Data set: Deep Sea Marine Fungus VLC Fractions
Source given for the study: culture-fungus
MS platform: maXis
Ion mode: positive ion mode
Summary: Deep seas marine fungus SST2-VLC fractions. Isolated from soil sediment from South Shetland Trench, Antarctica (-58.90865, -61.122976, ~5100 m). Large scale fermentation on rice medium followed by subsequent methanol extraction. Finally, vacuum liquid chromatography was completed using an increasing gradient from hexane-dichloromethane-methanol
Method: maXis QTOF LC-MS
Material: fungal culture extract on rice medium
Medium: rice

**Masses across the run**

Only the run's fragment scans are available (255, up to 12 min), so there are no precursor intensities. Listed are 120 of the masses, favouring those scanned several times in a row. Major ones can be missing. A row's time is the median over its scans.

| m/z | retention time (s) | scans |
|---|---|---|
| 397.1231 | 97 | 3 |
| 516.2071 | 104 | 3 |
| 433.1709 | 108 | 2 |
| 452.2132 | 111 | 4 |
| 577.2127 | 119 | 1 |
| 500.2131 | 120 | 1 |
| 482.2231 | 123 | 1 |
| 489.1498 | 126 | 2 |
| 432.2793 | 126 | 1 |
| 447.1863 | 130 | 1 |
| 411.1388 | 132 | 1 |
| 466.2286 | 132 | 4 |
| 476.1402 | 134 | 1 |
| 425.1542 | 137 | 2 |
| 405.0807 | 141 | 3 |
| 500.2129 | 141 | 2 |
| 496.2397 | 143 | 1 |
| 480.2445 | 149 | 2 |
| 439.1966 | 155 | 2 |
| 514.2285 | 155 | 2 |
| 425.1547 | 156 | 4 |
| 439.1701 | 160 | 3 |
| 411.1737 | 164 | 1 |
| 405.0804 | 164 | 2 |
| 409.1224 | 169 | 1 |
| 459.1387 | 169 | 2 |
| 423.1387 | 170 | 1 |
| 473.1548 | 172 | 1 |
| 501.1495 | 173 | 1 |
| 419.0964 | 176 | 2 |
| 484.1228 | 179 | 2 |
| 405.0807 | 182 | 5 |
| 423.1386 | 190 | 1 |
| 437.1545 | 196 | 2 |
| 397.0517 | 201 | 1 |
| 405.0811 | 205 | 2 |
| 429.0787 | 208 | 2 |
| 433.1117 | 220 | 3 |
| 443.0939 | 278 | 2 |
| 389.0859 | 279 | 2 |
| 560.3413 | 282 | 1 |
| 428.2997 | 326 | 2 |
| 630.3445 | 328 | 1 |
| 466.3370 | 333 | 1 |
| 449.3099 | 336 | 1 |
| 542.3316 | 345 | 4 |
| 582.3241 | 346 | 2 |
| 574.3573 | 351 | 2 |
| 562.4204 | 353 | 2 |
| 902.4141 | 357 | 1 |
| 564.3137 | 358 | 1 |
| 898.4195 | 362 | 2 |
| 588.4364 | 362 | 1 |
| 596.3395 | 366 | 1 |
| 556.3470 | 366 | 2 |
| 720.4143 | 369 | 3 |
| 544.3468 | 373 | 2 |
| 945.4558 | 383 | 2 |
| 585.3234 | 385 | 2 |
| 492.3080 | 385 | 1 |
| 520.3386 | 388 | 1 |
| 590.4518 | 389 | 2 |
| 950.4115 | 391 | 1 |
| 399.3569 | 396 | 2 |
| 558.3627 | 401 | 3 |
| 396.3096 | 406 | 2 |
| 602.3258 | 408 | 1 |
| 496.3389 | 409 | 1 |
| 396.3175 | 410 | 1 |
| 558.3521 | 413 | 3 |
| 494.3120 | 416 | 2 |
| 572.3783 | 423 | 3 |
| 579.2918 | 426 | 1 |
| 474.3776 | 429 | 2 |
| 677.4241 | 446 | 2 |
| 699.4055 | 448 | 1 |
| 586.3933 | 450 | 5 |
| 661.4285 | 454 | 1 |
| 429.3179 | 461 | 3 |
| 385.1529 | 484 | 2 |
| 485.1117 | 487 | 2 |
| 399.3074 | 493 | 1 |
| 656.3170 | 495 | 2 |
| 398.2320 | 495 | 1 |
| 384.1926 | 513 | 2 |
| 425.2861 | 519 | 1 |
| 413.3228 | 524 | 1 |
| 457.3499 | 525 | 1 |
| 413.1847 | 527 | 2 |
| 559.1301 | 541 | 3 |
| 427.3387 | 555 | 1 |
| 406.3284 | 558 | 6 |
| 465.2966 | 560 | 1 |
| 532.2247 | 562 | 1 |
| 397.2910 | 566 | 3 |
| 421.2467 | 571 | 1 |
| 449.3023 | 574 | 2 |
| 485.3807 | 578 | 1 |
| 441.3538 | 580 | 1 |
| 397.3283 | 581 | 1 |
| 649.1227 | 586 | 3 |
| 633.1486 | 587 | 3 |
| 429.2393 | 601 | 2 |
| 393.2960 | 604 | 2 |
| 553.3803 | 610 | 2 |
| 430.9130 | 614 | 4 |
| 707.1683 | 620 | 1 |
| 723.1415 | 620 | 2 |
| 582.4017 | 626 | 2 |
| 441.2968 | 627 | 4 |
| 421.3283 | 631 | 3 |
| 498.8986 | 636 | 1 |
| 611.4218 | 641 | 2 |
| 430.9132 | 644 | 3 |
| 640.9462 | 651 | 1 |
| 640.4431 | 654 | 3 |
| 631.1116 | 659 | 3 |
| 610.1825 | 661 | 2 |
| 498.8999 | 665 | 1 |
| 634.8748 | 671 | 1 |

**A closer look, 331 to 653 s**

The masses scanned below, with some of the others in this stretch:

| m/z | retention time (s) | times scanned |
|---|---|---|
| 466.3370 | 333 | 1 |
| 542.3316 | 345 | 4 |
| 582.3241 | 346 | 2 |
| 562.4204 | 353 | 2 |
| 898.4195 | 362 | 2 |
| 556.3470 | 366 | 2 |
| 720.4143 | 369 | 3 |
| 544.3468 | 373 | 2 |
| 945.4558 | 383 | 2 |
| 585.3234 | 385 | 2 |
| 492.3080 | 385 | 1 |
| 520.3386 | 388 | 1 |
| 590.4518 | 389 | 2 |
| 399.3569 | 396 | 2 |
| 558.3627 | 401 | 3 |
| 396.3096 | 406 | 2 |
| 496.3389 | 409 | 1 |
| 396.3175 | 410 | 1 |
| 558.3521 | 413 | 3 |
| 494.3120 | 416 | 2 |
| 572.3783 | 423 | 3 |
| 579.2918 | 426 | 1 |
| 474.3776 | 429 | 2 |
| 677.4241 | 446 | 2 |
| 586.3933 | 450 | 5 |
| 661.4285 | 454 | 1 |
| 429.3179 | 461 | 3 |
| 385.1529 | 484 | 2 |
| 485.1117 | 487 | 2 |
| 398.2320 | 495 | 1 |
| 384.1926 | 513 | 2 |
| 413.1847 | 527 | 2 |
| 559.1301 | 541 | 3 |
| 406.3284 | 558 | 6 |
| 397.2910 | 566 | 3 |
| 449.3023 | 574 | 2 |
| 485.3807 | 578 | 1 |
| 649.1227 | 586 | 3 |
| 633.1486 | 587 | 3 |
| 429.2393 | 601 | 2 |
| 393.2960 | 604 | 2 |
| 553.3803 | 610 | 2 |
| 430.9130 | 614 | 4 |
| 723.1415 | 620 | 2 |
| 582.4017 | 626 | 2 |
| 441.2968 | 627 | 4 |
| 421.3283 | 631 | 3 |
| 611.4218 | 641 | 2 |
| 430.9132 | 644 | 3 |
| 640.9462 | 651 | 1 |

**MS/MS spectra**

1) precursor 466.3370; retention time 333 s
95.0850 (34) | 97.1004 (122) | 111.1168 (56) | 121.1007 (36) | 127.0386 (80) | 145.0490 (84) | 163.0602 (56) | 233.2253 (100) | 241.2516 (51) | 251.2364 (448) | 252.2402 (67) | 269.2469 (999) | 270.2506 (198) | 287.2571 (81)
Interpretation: Likely formula C23H44O8 ([M+NH4]+, ion C23H48NO8+).
Assigned peaks:
- 97.1004 = C7H13+
- 111.1168 = C8H15+
- 127.0386 = C6H7O3+
- 145.0490 = C6H9O4+
- 163.0602 = C6H11O5+
- 233.2253 = C17H29+
- 241.2516 = C16H33O+
- 251.2364 = C17H31O+
- 269.2469 = C17H33O2+ (C6H15NO6 lost)
- 287.2571 = C17H35O3+ (C6H13NO5 lost)

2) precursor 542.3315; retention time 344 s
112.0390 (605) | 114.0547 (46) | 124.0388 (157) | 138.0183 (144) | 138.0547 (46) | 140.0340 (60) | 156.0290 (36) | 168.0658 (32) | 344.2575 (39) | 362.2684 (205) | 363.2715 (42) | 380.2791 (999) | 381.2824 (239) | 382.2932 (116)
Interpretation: Likely formula C28H47NO9 ([M+H]+, ion C28H48NO9+).
Assigned peaks:
- 112.0390 = C5H6NO2+
- 114.0547 = C5H8NO2+
- 124.0388 = C6H6NO2+
- 138.0183 = C6H4NO3+
- 138.0547 = C7H8NO2+
- 140.0340 = C6H6NO3+
- 362.2684 = C22H36NO3+ (C6H12O6 lost)
- 380.2791 = C22H38NO4+ (C6H10O5 lost)
- 382.2932 = C22H40NO4+ (C6H8O5 lost)

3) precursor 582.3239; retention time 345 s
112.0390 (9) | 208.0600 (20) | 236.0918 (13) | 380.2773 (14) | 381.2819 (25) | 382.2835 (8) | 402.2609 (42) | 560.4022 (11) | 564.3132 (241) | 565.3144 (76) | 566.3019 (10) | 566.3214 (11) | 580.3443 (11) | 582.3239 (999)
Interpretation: Tentative composition C28H49NNaO10+. This ion alone may not settle the call.
Assigned peaks:
- 208.0600 = C10H10NO4+
- 236.0918 = C12H14NO4+
- 380.2773 = C22H38NO4+
- 402.2609 = C22H37NNaO4+ (C6H12O6 lost)
- 564.3132 = C28H47NNaO9+ (H2O lost)
- 582.3239 = C28H49NNaO10+ (precursor)

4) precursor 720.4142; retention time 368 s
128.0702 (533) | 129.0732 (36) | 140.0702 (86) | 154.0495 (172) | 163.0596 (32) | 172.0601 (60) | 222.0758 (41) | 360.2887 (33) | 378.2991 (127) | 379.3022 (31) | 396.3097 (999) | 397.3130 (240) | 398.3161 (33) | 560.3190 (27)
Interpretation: Likely formula C35H61NO14 ([M+H]+, ion C35H62NO14+).
Assigned peaks:
- 128.0702 = C6H10NO2+
- 140.0702 = C7H10NO2+
- 154.0495 = C7H8NO3+
- 172.0601 = C7H10NO4+
- 222.0758 = C11H12NO4+
- 378.2991 = C23H40NO3+
- 396.3097 = C23H42NO4+

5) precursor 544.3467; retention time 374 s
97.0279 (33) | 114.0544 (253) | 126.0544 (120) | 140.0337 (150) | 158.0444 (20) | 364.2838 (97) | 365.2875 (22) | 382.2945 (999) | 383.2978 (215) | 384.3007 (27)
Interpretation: Likely formula C28H49NO9 ([M+H]+, ion C28H50NO9+).
Assigned peaks:
- 114.0544 = C5H8NO2+
- 126.0544 = C6H8NO2+
- 140.0337 = C6H6NO3+
- 364.2838 = C22H38NO3+ (C6H12O6 lost)
- 382.2945 = C22H40NO4+ (C6H10O5 lost)

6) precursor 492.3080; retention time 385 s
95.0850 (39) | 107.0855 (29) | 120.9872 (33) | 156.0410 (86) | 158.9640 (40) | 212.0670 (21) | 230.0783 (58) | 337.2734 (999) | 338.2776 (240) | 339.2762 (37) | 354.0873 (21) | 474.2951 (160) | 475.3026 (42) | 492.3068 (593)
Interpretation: Formula candidates: C24H47NO7P+, score 0.54. Top candidate: [M+H]+ of C24H46NO7P. If C24H47NO7P+: fragments: 474.2951 C24H45NO6P+, 337.2734 C21H37O3+, 230.0783 C6H17NO6P+, 156.0410 C3H11NO4P+.

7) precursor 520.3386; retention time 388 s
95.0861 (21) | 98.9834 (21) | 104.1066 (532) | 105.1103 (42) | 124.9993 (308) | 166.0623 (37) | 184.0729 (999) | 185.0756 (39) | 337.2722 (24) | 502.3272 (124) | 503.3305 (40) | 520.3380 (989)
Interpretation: [M+H]+ of LPC 18:2, C26H50NO7P (rule-based lipid annotation).
Assigned peaks:
- 104.1066 = C5H14NO+
- 124.9993 = C2H6O4P+
- 184.0729 = C5H15NO4P+
- 502.3272 = C26H49NO6P+ (H2O lost)
- 520.3380 = C26H51NO7P+ (precursor)

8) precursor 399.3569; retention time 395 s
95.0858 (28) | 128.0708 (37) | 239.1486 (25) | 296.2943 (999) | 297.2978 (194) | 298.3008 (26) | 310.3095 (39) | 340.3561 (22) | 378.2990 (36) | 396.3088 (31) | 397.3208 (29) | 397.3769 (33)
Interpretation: Likely pendecamaine, CCCCCCCCCCCCCCCC(=O)NCCC[N+](C)(C)CC(=O)[O-] or a close isomer (C23H46N2O3, [M+H]+). Class: Carboxylic acids and derivatives.
Assigned peaks:
- 296.2943 = C19H38NO+ (C4H9NO2 lost)

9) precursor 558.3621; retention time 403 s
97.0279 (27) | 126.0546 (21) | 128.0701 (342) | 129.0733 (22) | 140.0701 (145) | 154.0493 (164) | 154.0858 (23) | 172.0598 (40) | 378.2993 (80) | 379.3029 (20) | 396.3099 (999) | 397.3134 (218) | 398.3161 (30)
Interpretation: Likely formula C29H51NO9 ([M+H]+, ion C29H52NO9+).
Assigned peaks:
- 128.0701 = C6H10NO2+
- 140.0701 = C7H10NO2+
- 154.0493 = C7H8NO3+
- 378.2993 = C23H40NO3+ (C6H12O6 lost)
- 396.3099 = C23H42NO4+ (C6H10O5 lost)

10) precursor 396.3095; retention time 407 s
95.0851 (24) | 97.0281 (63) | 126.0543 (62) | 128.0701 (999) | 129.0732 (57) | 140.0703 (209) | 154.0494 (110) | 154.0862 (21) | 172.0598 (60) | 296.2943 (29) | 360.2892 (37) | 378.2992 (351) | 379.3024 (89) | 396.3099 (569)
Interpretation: The ion is C23H42NO4+.
Assigned peaks:
- 97.0281 = C5H5O2+
- 126.0543 = C6H8NO2+
- 128.0701 = C6H10NO2+
- 140.0703 = C7H10NO2+
- 154.0494 = C7H8NO3+
- 172.0598 = C7H10NO4+
- 378.2992 = C23H40NO3+ (H2O lost)
- 396.3099 = C23H42NO4+ (precursor)

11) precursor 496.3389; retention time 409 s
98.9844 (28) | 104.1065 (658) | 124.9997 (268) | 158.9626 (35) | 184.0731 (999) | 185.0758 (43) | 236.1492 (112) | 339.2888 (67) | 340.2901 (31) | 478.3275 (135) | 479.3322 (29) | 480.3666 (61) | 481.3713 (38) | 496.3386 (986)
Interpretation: lysophosphatidylcholine; LPC 16:0; C24H50NO7P; [M+H]+.
Assigned peaks:
- 104.1065 = C5H14NO+
- 124.9997 = C2H6O4P+
- 184.0731 = C5H15NO4P+
- 339.2888 = C21H39O3+
- 478.3275 = C24H49NO6P+ (H2O lost)
- 496.3386 = C24H51NO7P+ (precursor)

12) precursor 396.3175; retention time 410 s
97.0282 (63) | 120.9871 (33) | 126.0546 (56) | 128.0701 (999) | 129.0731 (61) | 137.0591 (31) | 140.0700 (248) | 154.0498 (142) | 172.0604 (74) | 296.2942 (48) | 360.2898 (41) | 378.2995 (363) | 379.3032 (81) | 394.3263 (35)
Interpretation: Fragments with one fitting formula: 154.0498 C7H8NO3+, 140.0700 C7H10NO2+, 128.0701 C6H10NO2+, 126.0546 C6H8NO2+, 97.0282 C5H5O2+.

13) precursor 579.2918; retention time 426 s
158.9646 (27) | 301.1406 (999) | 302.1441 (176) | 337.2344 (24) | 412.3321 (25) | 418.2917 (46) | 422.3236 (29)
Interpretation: The ion is C32H44NaO8+.
Assigned peaks:
- 301.1406 = C16H22NaO4+

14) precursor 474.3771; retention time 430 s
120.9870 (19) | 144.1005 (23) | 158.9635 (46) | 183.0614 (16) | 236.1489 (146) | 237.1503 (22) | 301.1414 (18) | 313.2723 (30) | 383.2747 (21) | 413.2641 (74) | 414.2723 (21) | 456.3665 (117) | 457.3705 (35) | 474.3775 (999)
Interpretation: Lipid: LDGTS 16:0 (C26H51NO6, [M+H]+).
Assigned peaks:
- 144.1005 = C7H14NO2+
- 236.1489 = C10H22NO5+
- 313.2723 = C19H37O3+ (C7H15NO3 lost)
- 456.3665 = C26H50NO5+ (H2O lost)
- 474.3775 = C26H52NO6+ (precursor)

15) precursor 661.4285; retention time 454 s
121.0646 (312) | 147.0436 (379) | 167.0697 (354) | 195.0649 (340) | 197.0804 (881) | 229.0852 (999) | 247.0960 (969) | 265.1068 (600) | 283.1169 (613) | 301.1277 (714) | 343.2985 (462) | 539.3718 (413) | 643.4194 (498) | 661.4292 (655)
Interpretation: Likely formula C38H60O9 ([M+H]+, ion C38H61O9+).
Assigned peaks:
- 121.0646 = C8H9O+
- 147.0436 = C9H7O2+
- 167.0697 = C9H11O3+
- 195.0649 = C10H11O4+
- 197.0804 = C10H13O4+
- 229.0852 = C14H13O3+
- 247.0960 = C14H15O4+
- 265.1068 = C14H17O5+
- 283.1169 = C14H19O6+
- 301.1277 = C14H21O7+
- 343.2985 = C24H39O+
- 539.3718 = C34H51O5+ (C4H10O4 lost)
- 643.4194 = C38H59O8+ (H2O lost)
- 661.4292 = C38H61O9+ (precursor)

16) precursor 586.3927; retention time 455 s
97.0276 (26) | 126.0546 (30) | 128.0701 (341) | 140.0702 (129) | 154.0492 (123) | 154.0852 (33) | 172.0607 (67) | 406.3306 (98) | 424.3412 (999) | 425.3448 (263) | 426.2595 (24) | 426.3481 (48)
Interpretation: Likely formula C31H55NO9 ([M+H]+, ion C31H56NO9+).
Chance of each structure for C31H55NO9 [M+H]+:
- epicoccamide D, CC(CCCCCCCCCCCCCCCCOC1OC(CO)C(O)C(O)C1O)C(O)=C1C(=O)C(C)N(C)C1=O, p=0.41
- none of these, p=0.59
Assigned peaks:
- 128.0701 = C6H10NO2+
- 140.0702 = C7H10NO2+
- 154.0492 = C7H8NO3+
- 172.0607 = C7H10NO4+
- 406.3306 = C25H44NO3+ (C6H12O6 lost)
- 424.3412 = C25H46NO4+ (C6H10O5 lost)

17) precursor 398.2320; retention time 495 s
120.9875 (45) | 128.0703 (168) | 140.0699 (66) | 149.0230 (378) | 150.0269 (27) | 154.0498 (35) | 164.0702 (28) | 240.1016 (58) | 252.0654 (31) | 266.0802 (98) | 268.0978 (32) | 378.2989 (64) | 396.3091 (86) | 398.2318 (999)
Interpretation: [M+H]+ of C24H31NO4: Diethylamino hydroxybenzoyl hexyl benzoate, CCCCCCOC(=O)c1ccccc1C(=O)c1ccc(N(CC)CC)cc1O, or an isomer much like it.
Chance of each structure for C24H31NO4 [M+H]+:
- Diethylamino hydroxybenzoyl hexyl benzoate, CCCCCCOC(=O)c1ccccc1C(=O)c1ccc(N(CC)CC)cc1O, p=0.31
- none of these, p=0.69
Assigned peaks:
- 128.0703 = C6H10NO2+
- 140.0699 = C7H10NO2+
- 149.0230 = C8H5O3+
- 154.0498 = C7H8NO3+
- 164.0702 = C9H10NO2+
- 240.1016 = C15H14NO2+ (C9H18O2 lost)
- 398.2318 = C24H32NO4+ (precursor)

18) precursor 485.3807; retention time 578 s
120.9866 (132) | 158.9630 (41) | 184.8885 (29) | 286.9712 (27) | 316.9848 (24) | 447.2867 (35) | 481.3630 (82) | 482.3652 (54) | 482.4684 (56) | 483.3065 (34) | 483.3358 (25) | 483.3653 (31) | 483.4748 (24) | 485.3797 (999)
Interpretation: No annotation.

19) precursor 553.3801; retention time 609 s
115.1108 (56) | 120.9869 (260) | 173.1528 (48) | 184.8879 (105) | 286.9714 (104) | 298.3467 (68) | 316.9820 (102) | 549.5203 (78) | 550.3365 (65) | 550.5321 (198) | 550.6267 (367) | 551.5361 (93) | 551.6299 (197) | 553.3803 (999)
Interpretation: Fragments with one fitting formula: 173.1528 C10H21O2+, 115.1108 C7H15O+.

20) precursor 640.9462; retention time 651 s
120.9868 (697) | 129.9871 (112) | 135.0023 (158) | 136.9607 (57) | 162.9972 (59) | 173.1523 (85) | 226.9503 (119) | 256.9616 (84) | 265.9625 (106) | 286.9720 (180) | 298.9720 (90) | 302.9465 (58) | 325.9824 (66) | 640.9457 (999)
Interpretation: Reads as inorganic or metal-containing ion.

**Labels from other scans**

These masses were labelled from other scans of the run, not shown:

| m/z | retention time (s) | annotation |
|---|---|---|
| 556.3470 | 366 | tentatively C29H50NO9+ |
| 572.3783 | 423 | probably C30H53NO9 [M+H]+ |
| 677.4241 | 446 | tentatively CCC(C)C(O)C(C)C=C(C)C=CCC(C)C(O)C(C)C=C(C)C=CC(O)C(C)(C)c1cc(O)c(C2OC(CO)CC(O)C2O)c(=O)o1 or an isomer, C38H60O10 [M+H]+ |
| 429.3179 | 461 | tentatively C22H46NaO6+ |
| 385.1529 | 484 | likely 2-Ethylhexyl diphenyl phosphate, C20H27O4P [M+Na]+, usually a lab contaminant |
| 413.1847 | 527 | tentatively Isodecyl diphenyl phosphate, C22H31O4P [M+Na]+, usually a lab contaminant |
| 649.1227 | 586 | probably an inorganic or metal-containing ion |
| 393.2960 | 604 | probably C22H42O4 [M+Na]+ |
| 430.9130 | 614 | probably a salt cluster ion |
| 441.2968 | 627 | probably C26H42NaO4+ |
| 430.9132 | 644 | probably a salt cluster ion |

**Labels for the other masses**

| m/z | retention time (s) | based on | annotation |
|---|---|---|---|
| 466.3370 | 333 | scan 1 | probably C23H44O8 [M+NH4]+ |
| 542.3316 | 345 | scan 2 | probably C28H47NO9 [M+H]+ |
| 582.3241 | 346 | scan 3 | tentatively C28H49NNaO10+ |
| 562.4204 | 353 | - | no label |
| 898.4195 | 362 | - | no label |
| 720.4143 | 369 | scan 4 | probably C35H61NO14 [M+H]+ |
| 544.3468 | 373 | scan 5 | probably C28H49NO9 [M+H]+ |
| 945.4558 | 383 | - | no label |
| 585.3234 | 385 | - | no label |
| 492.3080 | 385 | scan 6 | no label |
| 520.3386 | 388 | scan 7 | LPC 18:2, C26H50NO7P [M+H]+ |
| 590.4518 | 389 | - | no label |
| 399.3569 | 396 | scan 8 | likely pendecamaine or an isomer, C23H46N2O3 [M+H]+, usually a lab contaminant |
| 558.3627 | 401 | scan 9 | probably C29H51NO9 [M+H]+ |
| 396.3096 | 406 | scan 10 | C23H42NO4+ |
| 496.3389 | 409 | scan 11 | LPC 16:0, C24H50NO7P [M+H]+ |
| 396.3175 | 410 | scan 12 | no label |
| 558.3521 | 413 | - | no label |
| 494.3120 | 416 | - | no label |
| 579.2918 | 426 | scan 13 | C32H44NaO8+ |
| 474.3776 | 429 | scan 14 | LDGTS 16:0, C26H51NO6 [M+H]+ |
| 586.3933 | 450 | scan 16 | probably C31H55NO9 [M+H]+ |
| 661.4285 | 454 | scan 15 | probably C38H60O9 [M+H]+ |
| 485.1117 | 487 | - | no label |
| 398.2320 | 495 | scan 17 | Diethylamino hydroxybenzoyl hexyl benzoate or an isomer, C24H31NO4 [M+H]+ |
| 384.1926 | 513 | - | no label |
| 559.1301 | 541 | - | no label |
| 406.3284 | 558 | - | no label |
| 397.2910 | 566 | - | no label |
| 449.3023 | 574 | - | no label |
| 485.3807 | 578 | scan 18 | no label |
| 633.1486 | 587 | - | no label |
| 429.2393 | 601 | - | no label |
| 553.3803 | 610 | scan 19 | no label |
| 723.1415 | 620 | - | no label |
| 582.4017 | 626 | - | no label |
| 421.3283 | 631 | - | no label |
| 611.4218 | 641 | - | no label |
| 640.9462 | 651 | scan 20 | probably an inorganic or metal-containing ion |